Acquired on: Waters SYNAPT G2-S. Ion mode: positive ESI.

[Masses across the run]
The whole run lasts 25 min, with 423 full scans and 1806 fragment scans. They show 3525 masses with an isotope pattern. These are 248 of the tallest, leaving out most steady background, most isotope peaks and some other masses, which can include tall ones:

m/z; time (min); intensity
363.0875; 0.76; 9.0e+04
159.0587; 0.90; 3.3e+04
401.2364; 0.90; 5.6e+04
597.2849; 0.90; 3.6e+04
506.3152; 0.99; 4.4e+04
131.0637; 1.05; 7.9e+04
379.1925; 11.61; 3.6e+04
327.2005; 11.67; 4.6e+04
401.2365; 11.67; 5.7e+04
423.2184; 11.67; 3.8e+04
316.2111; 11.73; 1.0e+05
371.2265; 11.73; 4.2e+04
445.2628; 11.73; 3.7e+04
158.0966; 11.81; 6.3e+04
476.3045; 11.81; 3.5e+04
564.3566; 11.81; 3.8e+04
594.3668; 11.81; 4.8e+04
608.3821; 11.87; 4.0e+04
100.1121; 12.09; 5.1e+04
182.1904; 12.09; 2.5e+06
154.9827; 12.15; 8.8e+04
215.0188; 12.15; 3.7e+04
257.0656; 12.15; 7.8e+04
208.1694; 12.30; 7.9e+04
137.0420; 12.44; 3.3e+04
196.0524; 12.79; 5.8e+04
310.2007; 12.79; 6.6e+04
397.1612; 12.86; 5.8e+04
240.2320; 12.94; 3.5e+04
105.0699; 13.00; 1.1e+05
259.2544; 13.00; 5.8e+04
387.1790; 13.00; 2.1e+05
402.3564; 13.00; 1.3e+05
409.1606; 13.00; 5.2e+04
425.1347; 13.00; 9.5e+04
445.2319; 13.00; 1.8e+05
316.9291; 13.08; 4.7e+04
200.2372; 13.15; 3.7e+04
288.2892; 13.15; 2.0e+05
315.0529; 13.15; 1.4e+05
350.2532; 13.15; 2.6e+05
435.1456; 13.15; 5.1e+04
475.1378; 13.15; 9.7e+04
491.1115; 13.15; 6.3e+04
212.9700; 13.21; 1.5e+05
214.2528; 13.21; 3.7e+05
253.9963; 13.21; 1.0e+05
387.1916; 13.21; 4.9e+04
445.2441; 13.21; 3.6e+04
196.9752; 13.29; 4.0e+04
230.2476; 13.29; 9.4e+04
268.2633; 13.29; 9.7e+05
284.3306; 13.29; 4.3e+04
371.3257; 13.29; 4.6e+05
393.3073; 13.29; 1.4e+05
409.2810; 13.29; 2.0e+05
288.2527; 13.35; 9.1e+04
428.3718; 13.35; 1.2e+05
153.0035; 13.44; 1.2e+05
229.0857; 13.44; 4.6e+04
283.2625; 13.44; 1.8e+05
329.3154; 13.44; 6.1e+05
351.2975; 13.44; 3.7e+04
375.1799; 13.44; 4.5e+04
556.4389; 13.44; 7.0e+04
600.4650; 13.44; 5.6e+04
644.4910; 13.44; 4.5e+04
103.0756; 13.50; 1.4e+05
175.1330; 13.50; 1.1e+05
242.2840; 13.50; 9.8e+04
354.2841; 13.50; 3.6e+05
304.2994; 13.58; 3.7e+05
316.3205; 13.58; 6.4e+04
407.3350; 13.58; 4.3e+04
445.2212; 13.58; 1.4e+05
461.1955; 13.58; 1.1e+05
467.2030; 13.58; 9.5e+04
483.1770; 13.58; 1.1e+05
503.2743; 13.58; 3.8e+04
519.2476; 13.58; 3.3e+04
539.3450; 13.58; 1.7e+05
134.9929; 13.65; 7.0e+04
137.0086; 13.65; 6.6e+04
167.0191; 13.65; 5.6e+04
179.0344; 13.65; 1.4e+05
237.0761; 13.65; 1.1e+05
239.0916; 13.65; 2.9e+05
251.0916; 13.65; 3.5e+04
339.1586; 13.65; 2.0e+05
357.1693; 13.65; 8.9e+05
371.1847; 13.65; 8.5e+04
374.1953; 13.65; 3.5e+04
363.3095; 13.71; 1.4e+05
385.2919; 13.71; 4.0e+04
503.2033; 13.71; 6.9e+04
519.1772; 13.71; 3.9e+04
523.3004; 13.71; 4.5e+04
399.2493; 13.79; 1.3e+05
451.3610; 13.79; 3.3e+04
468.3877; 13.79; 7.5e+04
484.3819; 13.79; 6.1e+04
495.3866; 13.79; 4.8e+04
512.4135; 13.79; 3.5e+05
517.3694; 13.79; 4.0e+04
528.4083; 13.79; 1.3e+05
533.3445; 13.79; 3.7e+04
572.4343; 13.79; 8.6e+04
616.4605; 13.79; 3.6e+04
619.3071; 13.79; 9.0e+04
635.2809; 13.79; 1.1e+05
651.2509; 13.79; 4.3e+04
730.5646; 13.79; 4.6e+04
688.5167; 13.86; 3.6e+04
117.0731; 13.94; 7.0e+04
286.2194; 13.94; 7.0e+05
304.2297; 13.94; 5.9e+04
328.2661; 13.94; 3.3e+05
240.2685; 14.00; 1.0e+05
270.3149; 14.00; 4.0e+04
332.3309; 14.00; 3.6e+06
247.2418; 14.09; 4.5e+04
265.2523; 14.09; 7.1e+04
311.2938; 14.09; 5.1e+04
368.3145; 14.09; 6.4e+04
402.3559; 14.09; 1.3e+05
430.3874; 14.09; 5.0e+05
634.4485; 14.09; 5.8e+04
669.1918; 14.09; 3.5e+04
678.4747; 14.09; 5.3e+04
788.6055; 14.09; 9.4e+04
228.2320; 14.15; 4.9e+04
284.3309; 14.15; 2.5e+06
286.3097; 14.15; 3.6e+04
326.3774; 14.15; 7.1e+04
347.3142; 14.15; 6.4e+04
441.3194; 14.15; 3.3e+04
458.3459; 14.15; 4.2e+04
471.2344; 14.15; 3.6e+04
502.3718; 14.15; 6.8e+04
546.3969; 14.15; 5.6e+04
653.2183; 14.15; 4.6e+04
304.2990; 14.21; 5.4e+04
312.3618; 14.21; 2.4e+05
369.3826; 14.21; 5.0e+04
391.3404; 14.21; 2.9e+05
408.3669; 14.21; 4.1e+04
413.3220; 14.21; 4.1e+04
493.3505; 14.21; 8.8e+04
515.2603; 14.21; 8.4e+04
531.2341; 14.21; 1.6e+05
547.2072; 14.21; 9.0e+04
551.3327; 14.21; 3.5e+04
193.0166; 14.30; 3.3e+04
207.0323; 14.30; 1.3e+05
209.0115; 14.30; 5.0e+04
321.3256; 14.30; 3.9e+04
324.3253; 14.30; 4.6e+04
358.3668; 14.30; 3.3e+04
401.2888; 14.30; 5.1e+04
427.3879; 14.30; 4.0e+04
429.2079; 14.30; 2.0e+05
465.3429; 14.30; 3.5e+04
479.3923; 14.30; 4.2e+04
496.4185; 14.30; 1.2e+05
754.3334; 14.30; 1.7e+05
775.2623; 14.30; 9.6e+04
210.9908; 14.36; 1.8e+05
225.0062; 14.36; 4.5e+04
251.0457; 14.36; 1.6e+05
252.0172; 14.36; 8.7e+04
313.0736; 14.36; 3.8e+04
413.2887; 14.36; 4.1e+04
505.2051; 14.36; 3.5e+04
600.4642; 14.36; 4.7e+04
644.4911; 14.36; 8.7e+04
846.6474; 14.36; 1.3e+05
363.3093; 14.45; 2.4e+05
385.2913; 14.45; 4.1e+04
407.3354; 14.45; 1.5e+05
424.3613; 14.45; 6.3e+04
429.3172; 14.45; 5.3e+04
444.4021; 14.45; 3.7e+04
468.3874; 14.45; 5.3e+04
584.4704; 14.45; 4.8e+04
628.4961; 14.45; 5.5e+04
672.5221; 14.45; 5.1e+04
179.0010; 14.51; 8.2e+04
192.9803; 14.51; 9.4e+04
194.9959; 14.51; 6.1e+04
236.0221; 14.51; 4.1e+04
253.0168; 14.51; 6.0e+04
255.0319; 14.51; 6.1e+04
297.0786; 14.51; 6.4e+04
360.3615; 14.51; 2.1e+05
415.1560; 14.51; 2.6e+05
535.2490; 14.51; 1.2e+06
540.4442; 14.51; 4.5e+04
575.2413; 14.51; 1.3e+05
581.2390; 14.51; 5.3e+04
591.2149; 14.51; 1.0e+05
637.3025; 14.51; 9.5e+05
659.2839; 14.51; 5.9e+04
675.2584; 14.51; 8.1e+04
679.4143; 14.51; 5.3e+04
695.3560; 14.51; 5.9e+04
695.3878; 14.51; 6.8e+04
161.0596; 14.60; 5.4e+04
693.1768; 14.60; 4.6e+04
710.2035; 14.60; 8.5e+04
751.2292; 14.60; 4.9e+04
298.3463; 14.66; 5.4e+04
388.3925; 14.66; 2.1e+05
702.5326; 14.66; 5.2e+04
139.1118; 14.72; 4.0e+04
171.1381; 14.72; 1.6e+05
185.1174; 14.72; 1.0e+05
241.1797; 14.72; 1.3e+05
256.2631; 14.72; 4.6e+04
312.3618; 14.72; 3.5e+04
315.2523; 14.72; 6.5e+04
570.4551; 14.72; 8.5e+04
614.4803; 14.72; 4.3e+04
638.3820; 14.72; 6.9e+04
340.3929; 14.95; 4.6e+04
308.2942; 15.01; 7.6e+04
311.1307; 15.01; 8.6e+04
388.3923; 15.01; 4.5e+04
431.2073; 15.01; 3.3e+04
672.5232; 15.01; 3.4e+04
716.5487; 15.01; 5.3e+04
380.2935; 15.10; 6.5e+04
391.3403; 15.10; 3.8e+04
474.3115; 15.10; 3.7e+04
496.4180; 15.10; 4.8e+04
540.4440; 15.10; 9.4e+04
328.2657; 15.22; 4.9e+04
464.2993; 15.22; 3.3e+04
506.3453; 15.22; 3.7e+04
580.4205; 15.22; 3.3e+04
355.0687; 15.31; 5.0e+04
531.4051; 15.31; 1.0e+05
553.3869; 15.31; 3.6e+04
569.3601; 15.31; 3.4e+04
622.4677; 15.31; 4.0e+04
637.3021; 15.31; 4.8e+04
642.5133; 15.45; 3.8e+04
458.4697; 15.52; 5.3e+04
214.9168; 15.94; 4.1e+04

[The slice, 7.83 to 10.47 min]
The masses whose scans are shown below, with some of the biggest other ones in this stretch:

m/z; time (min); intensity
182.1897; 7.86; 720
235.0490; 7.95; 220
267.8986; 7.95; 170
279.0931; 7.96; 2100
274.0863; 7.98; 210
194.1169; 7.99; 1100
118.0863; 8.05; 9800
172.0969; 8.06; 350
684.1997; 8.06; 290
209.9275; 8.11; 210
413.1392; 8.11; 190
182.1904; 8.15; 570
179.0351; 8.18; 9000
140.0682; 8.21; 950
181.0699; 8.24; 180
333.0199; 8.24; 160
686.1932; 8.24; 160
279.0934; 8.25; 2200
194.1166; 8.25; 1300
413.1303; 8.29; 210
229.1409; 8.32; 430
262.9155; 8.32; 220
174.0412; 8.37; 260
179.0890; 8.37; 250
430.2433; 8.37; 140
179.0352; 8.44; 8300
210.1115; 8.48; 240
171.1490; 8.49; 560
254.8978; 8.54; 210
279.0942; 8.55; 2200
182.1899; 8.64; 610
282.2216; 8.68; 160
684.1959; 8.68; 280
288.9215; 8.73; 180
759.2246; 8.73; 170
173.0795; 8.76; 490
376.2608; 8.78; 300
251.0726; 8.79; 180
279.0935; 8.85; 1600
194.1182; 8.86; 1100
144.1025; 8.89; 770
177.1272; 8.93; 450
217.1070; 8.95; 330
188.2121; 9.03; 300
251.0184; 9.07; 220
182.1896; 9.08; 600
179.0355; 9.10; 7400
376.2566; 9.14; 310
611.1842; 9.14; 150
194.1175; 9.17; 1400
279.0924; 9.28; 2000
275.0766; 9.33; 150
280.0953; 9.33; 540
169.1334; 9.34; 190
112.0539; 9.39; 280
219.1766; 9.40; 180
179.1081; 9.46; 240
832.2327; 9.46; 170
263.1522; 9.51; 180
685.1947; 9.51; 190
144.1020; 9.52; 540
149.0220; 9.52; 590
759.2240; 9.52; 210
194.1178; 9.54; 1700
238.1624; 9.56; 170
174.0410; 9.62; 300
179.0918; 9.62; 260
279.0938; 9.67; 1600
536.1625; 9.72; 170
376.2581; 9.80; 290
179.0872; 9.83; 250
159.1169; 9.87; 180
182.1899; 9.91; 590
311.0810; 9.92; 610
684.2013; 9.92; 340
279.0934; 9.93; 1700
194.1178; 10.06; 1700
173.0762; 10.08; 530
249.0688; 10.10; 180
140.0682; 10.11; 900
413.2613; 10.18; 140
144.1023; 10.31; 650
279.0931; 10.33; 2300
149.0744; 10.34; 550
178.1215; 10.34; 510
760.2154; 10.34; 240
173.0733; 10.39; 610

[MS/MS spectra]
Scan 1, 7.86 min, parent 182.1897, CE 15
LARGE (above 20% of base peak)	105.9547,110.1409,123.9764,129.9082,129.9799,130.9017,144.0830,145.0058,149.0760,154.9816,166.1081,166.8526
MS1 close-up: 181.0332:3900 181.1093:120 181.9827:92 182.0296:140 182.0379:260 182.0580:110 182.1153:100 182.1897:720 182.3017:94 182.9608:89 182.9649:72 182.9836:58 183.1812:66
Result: Best ion formula, uncertain: C12H24N+. Some main peaks are unassigned, so the spectrum may be mixed. The spectrum may be mixed.

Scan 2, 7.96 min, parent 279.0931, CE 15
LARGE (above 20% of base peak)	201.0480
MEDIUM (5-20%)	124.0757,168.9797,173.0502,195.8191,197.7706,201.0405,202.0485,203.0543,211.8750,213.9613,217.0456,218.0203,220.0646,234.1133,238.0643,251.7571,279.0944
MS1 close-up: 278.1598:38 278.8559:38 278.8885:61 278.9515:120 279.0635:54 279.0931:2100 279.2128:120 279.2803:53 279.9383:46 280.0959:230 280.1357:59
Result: [M+H]+ of C18H15OP; best candidate, uncertain: Triphenylphosphine oxide, O=P(c1ccccc1)(c1ccccc1)c1ccccc1.

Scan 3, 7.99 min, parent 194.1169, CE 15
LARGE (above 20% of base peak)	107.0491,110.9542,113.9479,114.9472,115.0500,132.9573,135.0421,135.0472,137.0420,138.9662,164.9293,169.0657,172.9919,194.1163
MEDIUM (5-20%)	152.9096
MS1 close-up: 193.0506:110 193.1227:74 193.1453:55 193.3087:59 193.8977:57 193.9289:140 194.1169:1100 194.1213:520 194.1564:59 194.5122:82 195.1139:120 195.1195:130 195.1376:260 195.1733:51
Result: Best ion formula, uncertain: C11H16NO2+. A better scan would help confirm this. Some main peaks are unassigned, so the spectrum may be mixed. The spectrum may be mixed.

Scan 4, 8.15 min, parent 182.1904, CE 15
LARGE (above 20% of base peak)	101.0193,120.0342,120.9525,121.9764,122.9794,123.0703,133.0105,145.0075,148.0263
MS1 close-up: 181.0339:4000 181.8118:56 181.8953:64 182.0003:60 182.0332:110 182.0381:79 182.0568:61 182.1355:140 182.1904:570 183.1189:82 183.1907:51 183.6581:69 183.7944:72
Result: Best ion formula, uncertain: C12H24N+. Some main peaks are unassigned, so the spectrum may be mixed. The spectrum may be mixed.

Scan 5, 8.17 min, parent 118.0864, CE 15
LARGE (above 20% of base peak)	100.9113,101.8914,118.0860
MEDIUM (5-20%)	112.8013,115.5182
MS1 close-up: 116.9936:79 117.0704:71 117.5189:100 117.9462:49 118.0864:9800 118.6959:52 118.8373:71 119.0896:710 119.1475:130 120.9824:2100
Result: Best ion formula, uncertain: C5H12NO2+. A better scan would help confirm this.

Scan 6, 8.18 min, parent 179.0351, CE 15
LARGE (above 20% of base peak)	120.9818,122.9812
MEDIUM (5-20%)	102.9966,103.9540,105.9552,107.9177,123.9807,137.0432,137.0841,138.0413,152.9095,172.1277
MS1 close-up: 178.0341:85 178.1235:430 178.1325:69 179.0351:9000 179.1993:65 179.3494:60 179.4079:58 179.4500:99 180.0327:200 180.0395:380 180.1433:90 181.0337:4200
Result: Reads as inorganic or metal-containing ion.

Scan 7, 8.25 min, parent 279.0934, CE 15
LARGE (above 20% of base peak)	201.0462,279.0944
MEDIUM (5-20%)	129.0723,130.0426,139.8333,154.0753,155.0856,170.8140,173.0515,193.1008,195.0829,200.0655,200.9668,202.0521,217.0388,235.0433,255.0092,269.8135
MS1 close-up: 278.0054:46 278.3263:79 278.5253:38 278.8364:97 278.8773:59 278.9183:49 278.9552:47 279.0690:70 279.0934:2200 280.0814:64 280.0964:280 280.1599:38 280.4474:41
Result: [M+H]+ of C18H15OP; best candidate, uncertain: Triphenylphosphine oxide, O=P(c1ccccc1)(c1ccccc1)c1ccccc1. Class: Benzene and substituted derivatives.
Structure candidates for C18H15OP [M+H]+, most likely first:
Triphenylphosphine oxide, O=P(c1ccccc1)(c1ccccc1)c1ccccc1 62%
something else 38%
Peak assignments:
279.0944 = precursor
201.0462 = C12H10OP+

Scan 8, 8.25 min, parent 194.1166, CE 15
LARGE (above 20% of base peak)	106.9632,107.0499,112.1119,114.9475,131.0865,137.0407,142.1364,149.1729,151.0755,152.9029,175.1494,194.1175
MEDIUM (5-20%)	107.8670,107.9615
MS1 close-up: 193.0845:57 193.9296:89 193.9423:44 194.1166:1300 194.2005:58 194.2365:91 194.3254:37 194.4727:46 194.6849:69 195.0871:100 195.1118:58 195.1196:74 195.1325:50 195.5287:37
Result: Best ion formula, uncertain: C11H16NO2+. Some main peaks are unassigned, so the spectrum may be mixed.

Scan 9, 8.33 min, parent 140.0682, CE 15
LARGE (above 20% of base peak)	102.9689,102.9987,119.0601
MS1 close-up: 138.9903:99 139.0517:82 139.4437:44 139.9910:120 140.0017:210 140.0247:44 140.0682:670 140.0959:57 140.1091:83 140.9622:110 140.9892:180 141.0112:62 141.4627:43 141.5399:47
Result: Best ion formula, uncertain: C5H11NNaO2+. This ion alone may not settle the call. Some main peaks are unassigned, so the spectrum may be mixed. The spectrum may be mixed.

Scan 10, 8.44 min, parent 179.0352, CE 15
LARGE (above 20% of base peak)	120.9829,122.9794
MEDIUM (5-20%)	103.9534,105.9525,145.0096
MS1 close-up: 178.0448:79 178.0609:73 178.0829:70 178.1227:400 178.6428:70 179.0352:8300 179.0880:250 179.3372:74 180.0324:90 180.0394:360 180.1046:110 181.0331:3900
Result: Reads as inorganic or metal-containing ion.

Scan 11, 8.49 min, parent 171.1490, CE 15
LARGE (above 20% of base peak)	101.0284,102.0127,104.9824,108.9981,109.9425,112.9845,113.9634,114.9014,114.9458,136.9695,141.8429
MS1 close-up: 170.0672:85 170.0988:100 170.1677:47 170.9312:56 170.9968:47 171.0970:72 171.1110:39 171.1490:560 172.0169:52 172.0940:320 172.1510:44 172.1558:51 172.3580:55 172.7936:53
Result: Best ion formula, uncertain: C9H19N2O+. A better scan would help confirm this. Some main peaks are unassigned, so the spectrum may be mixed. The spectrum may be mixed.

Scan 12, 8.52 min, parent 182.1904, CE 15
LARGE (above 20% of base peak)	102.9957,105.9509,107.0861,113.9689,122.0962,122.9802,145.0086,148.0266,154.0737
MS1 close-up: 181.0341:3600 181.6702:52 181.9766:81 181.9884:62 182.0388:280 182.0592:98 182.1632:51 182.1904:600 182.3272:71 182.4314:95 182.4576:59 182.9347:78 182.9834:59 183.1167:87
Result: Best ion formula, uncertain: C12H24N+. Some main peaks are unassigned, so the spectrum may be mixed. The spectrum may be mixed.

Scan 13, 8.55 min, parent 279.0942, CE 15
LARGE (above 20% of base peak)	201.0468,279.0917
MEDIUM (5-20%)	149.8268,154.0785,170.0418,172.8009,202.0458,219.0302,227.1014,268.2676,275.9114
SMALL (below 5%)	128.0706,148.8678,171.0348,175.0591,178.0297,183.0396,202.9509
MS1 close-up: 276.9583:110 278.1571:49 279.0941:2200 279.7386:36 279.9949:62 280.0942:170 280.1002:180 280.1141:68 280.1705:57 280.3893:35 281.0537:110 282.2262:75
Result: [M+H]+ of C18H15OP; best candidate, uncertain: Triphenylphosphine oxide, O=P(c1ccccc1)(c1ccccc1)c1ccccc1.
Structure candidates for C18H15OP [M+H]+, most likely first:
Triphenylphosphine oxide, O=P(c1ccccc1)(c1ccccc1)c1ccccc1 62%
5-phenyl-7,8-dihydrobenzo[b]phosphindole 5-oxide, O=P1(c2ccccc2)C2=CCCC=C2c2ccccc21 3%
something else 35%
Peak assignments:
279.0917 = precursor
201.0468 = C12H10OP+

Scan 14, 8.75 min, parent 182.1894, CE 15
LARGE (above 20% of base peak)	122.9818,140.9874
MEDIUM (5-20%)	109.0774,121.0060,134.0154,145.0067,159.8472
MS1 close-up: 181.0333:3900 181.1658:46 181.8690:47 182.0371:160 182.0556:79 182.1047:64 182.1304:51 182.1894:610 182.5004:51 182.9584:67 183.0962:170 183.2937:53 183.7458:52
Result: Best ion formula, uncertain: C12H24N+. Some main peaks are unassigned, so the spectrum may be mixed. The spectrum may be mixed.

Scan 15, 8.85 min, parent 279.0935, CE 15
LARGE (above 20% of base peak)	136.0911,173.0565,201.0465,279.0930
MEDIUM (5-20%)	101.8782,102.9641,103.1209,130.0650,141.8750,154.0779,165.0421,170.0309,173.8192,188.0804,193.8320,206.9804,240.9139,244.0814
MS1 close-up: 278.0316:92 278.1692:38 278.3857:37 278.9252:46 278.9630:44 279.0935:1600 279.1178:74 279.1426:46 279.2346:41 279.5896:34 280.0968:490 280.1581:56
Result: [M+H]+ of C18H15OP; best candidate, uncertain: Triphenylphosphine oxide, O=P(c1ccccc1)(c1ccccc1)c1ccccc1. Some main peaks are unassigned, so the spectrum may be mixed.

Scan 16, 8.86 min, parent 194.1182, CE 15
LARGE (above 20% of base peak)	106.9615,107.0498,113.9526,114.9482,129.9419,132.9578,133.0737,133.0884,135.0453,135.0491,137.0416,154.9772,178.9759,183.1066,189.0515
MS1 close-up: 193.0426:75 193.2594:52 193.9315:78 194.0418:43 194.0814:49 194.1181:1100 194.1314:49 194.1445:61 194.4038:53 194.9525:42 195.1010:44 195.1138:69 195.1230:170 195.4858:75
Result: Best ion formula, uncertain: C11H16NO2+. This spectrum alone may not be enough to confirm it. Some main peaks are unassigned, so the spectrum may be mixed.

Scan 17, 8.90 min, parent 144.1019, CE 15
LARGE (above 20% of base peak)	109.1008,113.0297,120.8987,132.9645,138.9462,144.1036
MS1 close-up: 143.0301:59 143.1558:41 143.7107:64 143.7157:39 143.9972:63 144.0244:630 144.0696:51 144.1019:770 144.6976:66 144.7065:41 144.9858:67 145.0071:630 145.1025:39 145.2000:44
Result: Best ion formula, uncertain: C7H14NO2+. Possibly formed in the source. Some main peaks are unassigned, so the spectrum may be mixed. The spectrum may be mixed.

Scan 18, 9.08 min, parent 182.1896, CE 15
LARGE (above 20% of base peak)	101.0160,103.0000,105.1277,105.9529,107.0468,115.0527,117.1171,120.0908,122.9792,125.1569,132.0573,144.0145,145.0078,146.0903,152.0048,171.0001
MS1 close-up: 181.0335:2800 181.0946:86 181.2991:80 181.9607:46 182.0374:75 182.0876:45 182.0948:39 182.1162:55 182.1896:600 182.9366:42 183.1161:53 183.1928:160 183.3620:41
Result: Best ion formula, uncertain: C12H24N+. Some main peaks are unassigned, so the spectrum may be mixed.

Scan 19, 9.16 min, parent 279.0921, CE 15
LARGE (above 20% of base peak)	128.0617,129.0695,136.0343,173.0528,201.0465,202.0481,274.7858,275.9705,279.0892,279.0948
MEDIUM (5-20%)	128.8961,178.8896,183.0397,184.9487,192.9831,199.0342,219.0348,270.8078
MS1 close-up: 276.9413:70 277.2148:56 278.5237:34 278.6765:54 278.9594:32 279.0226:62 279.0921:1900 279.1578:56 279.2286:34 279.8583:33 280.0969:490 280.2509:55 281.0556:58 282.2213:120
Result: Best structure, with high confidence: Triphenylphosphine oxide, O=P(c1ccccc1)(c1ccccc1)c1ccccc1 (C18H15OP, [M+H]+).

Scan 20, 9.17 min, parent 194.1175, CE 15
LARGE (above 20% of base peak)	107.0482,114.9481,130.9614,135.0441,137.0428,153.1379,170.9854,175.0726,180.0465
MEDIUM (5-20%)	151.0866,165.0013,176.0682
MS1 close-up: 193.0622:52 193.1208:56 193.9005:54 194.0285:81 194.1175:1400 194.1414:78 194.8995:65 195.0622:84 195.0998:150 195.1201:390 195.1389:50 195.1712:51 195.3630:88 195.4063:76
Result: The ion is C11H16NO2+. Some main peaks are unassigned, so the spectrum may be mixed.

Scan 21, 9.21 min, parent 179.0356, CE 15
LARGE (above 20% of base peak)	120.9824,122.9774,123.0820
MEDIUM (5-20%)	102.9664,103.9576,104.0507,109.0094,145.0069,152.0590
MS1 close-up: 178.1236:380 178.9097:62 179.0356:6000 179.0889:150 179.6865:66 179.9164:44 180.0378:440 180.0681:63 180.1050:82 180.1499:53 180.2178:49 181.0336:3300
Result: Reads as inorganic or metal-containing ion.

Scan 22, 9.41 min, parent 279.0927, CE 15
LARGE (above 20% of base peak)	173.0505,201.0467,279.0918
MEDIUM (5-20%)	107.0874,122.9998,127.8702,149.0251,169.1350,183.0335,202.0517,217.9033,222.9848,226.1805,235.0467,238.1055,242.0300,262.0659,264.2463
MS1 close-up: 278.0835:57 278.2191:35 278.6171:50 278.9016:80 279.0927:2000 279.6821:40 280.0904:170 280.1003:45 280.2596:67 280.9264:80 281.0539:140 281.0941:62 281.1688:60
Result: [M+H]+ of C18H15OP; best candidate, uncertain: Triphenylphosphine oxide, O=P(c1ccccc1)(c1ccccc1)c1ccccc1.
Structure candidates for C18H15OP [M+H]+, most likely first:
Triphenylphosphine oxide, O=P(c1ccccc1)(c1ccccc1)c1ccccc1 62%
something else 38%
Peak assignments:
279.0918 = precursor
201.0467 = C12H10OP+
122.9998 = C6H4OP+

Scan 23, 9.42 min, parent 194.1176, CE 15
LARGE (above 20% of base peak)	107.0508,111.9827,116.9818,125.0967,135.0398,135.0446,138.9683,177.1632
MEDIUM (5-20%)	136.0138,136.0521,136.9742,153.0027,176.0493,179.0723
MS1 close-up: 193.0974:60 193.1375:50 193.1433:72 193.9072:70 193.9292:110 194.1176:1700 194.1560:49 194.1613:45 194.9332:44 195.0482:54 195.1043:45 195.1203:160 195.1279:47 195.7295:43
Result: Best ion formula, uncertain: C11H16NO2+. This spectrum alone may not be enough to confirm it. Some main peaks are unassigned, so the spectrum may be mixed.

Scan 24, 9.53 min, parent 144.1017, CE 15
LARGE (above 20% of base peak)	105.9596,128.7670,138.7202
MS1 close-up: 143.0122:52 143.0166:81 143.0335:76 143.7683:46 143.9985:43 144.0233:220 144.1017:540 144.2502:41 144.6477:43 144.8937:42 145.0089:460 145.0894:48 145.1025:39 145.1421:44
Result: Best ion formula, uncertain: C7H14NO2+. This ion alone may not settle the call. Some main peaks are unassigned, so the spectrum may be mixed. The spectrum may be mixed.

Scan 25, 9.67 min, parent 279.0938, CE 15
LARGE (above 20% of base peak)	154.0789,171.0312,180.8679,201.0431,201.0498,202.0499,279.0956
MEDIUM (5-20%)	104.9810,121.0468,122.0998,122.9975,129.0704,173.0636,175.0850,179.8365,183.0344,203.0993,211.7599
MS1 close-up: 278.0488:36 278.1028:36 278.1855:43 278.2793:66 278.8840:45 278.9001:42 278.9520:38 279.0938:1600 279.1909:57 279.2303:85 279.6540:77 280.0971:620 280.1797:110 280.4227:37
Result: The ion is C18H16OP+. Some main peaks are unassigned, so the spectrum may be mixed.

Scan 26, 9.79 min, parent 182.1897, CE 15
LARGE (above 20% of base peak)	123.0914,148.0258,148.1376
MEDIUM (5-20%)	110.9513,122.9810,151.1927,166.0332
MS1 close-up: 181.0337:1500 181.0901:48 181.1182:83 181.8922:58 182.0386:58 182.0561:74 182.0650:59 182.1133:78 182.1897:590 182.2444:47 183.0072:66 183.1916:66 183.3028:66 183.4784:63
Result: Best ion formula, uncertain: C12H24N+. Some main peaks are unassigned, so the spectrum may be mixed. The spectrum may be mixed.

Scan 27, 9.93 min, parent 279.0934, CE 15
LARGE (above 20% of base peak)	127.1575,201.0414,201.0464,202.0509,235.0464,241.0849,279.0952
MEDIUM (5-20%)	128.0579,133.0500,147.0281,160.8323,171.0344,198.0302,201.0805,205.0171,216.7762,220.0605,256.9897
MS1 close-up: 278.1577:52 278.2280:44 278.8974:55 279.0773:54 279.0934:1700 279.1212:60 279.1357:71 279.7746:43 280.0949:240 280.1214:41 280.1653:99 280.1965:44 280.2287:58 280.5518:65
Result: The ion is C18H16OP+. A better scan would help confirm this. Some main peaks are unassigned, so the spectrum may be mixed.

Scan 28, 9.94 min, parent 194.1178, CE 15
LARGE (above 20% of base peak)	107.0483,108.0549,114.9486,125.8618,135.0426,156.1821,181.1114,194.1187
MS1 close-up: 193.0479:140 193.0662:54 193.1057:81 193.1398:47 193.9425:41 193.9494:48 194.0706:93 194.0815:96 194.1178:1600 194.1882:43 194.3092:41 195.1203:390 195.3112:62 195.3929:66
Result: Best ion formula, uncertain: C11H16NO2+. This spectrum alone may not be enough to confirm it.

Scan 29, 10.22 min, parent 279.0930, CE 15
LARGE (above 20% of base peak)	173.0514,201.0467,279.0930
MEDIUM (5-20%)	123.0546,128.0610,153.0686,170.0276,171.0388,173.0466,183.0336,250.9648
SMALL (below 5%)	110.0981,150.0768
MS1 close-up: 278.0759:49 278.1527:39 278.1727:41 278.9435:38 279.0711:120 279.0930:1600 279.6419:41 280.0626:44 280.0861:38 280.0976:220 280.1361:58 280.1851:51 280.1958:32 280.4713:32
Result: [M+H]+ of C18H15OP; best candidate, uncertain: Triphenylphosphine oxide, O=P(c1ccccc1)(c1ccccc1)c1ccccc1. A better scan would help confirm this.
Structure candidates for C18H15OP [M+H]+, most likely first:
Triphenylphosphine oxide, O=P(c1ccccc1)(c1ccccc1)c1ccccc1 67%
something else 33%
Peak assignments:
279.0930 = precursor
201.0467 = C12H10OP+

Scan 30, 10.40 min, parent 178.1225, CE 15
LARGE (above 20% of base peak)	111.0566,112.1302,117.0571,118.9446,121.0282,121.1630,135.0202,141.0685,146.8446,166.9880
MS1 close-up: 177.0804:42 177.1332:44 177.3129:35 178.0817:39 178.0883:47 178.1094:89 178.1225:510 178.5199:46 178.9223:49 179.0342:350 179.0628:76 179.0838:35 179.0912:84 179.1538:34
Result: Best ion formula, uncertain: C11H16NO+. Some main peaks are unassigned, so the spectrum may be mixed.

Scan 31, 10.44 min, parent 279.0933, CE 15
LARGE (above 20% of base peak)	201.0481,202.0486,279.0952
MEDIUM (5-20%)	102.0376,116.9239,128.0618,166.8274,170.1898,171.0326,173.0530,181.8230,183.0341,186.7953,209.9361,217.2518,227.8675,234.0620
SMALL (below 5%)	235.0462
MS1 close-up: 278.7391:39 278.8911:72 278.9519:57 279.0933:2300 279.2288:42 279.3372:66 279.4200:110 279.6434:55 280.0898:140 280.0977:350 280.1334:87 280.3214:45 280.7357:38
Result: [M+H]+ of C18H15OP; best candidate, uncertain: Triphenylphosphine oxide, O=P(c1ccccc1)(c1ccccc1)c1ccccc1. A better scan would help confirm this.
Structure candidates for C18H15OP [M+H]+, most likely first:
Triphenylphosphine oxide, O=P(c1ccccc1)(c1ccccc1)c1ccccc1 70%
something else 30%
Peak assignments:
279.0952 = precursor
201.0481 = C12H10OP+

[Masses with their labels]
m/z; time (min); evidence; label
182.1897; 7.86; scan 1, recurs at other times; tentatively C12H24N+ (the spectrum may be mixed) (perhaps background, or a peak's tail)
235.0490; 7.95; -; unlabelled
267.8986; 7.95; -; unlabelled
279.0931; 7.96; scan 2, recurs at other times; tentatively Triphenylphosphine oxide, C18H15OP [M+H]+, usually a lab contaminant (perhaps background, or a peak's tail)
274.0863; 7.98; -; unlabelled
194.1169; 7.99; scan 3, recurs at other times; tentatively C11H16NO2+ (the spectrum may be mixed) (perhaps background, or a peak's tail)
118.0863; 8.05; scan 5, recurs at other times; tentatively C5H12NO2+ (perhaps background, or a peak's tail)
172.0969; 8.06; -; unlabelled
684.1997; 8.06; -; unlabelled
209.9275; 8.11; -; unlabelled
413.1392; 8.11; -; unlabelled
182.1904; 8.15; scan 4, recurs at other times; tentatively C12H24N+ (the spectrum may be mixed) (perhaps background, or a peak's tail)
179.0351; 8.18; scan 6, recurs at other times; probably an inorganic or metal-containing ion (perhaps background, or a peak's tail)
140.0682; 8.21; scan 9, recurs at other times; tentatively C5H11NNaO2+ (the spectrum may be mixed) (perhaps background, or a peak's tail)
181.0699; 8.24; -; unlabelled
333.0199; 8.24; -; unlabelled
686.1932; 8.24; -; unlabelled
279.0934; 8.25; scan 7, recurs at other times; tentatively Triphenylphosphine oxide, C18H15OP [M+H]+, usually a lab contaminant (perhaps background, or a peak's tail)
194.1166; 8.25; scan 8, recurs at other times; tentatively C11H16NO2+ (the spectrum may be mixed) (perhaps background, or a peak's tail)
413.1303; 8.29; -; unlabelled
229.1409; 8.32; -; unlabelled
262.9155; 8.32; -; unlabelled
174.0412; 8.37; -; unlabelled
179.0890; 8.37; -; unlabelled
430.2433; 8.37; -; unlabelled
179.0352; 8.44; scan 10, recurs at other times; probably an inorganic or metal-containing ion (perhaps background, or a peak's tail)
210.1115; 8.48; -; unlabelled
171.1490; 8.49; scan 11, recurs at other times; tentatively C9H19N2O+ (the spectrum may be mixed) (perhaps background, or a peak's tail)
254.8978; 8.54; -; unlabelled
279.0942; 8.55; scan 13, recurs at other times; tentatively Triphenylphosphine oxide, C18H15OP [M+H]+, usually a lab contaminant (perhaps background, or a peak's tail)
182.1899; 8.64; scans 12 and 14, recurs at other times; tentatively C12H24N+ (the spectrum may be mixed) (perhaps background, or a peak's tail)
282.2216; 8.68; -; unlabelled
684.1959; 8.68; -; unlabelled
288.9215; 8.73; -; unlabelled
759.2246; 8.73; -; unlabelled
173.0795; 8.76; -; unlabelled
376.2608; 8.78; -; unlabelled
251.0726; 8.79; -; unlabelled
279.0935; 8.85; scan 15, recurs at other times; tentatively Triphenylphosphine oxide, C18H15OP [M+H]+ (the spectrum may be mixed), usually a lab contaminant (perhaps background, or a peak's tail)
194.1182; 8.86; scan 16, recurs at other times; tentatively C11H16NO2+ (the spectrum may be mixed) (perhaps background, or a peak's tail)
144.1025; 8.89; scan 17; tentatively C7H14NO2+ (the spectrum may be mixed)
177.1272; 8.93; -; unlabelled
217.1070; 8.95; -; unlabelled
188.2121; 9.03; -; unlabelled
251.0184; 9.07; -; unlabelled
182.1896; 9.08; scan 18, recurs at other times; tentatively C12H24N+ (the spectrum may be mixed) (perhaps background, or a peak's tail)
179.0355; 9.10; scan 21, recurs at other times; probably an inorganic or metal-containing ion (perhaps background, or a peak's tail)
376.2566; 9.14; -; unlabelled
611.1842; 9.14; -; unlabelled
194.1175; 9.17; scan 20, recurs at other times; probably C11H16NO2+ (the spectrum may be mixed) (perhaps background, or a peak's tail)
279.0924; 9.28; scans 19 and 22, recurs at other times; likely Triphenylphosphine oxide, C18H15OP [M+H]+, usually a lab contaminant (perhaps background, or a peak's tail)
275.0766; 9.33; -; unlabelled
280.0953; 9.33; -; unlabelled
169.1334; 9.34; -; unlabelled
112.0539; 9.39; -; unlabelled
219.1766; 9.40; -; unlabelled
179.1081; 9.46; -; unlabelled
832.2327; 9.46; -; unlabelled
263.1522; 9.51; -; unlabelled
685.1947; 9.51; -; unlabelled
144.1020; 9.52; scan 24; tentatively C7H14NO2+ (the spectrum may be mixed)
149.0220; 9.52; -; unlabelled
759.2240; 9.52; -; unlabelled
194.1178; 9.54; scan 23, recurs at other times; tentatively C11H16NO2+ (the spectrum may be mixed) (perhaps background, or a peak's tail)
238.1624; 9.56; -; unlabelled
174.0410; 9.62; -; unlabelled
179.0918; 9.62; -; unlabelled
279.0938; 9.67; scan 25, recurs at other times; probably C18H16OP+ (the spectrum may be mixed) (perhaps background, or a peak's tail)
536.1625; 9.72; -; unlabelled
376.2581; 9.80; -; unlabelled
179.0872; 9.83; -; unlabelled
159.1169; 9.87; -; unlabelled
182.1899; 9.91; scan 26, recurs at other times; tentatively C12H24N+ (the spectrum may be mixed) (perhaps background, or a peak's tail)
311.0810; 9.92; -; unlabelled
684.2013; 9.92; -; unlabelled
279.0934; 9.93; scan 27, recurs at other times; probably C18H16OP+ (the spectrum may be mixed) (perhaps background, or a peak's tail)
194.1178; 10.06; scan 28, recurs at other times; tentatively C11H16NO2+ (perhaps background, or a peak's tail)
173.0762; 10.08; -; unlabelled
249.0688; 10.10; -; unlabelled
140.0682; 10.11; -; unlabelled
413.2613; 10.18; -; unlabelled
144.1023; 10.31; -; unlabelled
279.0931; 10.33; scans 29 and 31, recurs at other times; tentatively Triphenylphosphine oxide, C18H15OP [M+H]+, usually a lab contaminant (perhaps background, or a peak's tail)
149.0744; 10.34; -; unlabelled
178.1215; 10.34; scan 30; tentatively C11H16NO+ (the spectrum may be mixed)
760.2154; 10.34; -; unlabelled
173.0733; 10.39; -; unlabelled